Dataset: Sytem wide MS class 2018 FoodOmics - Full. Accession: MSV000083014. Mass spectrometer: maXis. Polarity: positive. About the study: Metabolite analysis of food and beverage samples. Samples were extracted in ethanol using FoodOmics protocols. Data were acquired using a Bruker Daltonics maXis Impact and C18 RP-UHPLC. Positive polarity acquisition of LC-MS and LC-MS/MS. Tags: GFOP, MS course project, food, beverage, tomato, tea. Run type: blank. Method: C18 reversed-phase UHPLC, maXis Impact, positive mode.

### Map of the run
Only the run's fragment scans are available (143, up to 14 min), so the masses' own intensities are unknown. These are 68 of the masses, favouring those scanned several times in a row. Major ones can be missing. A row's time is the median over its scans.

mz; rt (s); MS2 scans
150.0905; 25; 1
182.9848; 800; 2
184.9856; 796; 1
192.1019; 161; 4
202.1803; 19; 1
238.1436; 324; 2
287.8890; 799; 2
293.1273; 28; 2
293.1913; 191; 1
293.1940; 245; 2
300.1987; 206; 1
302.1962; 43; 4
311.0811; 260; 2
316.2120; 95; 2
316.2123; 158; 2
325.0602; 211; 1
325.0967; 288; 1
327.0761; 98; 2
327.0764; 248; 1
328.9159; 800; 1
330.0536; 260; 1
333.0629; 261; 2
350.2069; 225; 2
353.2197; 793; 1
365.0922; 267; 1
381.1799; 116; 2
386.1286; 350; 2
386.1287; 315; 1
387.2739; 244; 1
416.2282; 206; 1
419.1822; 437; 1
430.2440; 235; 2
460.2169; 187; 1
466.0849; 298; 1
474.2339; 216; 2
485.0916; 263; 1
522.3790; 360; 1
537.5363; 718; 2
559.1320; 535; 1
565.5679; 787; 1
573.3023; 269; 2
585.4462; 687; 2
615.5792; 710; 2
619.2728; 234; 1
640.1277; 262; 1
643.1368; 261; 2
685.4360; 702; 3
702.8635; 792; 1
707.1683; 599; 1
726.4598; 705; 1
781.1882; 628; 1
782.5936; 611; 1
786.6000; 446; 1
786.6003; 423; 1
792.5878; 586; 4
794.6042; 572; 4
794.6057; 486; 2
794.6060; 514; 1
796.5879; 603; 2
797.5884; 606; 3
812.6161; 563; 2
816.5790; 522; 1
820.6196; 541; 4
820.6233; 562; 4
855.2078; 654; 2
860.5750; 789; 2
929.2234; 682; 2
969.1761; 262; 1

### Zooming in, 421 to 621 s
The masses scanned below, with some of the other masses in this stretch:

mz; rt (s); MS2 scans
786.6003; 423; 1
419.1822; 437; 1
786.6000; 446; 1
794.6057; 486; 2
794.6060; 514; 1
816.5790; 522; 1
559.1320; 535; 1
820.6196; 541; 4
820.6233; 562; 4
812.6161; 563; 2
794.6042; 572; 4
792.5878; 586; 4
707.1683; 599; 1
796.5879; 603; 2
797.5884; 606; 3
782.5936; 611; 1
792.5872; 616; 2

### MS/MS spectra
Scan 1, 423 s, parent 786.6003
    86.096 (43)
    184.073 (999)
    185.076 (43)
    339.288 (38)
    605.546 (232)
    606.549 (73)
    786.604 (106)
Assigned ions: 184.073 C5H15NO4P+, 86.096 C5H12N+. PC 36:2, C44H84NO8P, [M+H]+; phosphatidylcholine by its class-specific fragments.

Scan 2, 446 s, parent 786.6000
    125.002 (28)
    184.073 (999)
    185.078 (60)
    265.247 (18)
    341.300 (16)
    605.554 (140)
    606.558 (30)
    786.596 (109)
[M+H]+ of PC 36:2, C44H84NO8P (rule-based lipid annotation).

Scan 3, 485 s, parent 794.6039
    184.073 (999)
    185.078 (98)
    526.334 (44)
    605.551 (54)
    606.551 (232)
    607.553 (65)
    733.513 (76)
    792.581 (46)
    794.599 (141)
Assigned product ions: 605.551 C39H73O4+, 184.073 C5H15NO4P+. Lipid: PC O-38:5 (C46H84NO7P, [M+H]+). Only the total of carbons and double bonds is known.

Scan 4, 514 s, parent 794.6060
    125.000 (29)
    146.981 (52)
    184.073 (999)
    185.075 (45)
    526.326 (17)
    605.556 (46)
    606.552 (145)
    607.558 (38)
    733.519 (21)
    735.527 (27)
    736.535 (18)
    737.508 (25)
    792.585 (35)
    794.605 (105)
Tentative composition C46H85NO7P+. The call may need more than this one scan.

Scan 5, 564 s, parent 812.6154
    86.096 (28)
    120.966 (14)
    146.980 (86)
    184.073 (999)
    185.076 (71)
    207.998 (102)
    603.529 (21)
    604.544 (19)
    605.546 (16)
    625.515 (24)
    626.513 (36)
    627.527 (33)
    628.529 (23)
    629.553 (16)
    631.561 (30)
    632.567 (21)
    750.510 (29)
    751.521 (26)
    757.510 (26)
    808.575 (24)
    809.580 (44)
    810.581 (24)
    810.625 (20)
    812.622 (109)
Likely formula C46H86NO8P ([M+H]+, ion C46H87NO8P+).

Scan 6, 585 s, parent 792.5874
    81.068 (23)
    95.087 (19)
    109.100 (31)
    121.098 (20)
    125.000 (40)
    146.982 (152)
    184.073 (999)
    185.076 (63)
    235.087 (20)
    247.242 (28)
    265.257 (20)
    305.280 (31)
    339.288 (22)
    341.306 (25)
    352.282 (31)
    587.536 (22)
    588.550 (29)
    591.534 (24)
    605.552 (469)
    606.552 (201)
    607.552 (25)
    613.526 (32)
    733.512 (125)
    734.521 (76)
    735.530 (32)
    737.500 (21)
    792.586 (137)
Mass differences fit C3H9N to 733.512. Tentatively the lipid PC O-38:6 (C46H82NO7P, [M+H]+). This scan alone may not settle the call.

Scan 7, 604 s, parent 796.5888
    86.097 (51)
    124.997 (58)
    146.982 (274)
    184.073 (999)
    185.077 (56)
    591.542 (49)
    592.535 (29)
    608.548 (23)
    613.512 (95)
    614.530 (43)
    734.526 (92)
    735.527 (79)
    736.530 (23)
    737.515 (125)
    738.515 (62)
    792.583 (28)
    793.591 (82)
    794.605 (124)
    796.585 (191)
Assigned product ions: 737.515 C42H74O8P+, 184.073 C5H15NO4P+, 86.097 C5H12N+. Tentative composition C45H83NO8P+.

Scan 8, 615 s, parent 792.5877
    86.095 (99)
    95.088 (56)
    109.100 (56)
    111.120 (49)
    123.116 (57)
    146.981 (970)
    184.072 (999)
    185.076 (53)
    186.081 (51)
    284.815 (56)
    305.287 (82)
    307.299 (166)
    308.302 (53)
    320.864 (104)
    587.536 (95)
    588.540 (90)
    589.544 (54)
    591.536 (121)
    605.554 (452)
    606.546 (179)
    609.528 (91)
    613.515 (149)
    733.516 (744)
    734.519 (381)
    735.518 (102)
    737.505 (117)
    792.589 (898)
Mass differences fit C3H9N to 733.516. Fragments with one fitting formula: 123.116 C9H15+. Formula: undetermined. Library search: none. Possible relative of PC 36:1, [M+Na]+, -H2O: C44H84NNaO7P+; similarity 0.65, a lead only.

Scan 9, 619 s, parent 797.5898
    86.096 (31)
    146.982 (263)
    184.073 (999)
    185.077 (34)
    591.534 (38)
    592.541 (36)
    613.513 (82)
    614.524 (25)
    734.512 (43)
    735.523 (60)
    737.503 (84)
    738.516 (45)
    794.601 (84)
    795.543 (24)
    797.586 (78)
Tentative composition C45H83NO8P+.

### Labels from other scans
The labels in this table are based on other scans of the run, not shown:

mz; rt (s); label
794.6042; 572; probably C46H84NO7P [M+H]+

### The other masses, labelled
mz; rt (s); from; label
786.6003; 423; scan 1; PC 36:2, C44H84NO8P [M+H]+
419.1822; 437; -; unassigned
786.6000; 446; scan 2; PC 36:2, C44H84NO8P [M+H]+
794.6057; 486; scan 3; PC O-38:5, C46H84NO7P [M+H]+
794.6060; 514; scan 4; tentatively C46H85NO7P+
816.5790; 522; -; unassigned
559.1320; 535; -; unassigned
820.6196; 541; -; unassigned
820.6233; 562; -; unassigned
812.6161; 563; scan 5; probably C46H86NO8P [M+H]+
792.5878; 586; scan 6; tentatively PC O-38:6, C46H82NO7P [M+H]+
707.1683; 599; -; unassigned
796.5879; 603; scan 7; tentatively C45H83NO8P+
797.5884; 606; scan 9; perhaps an isotope peak of C45H83NO8P+
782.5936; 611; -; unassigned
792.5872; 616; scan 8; unassigned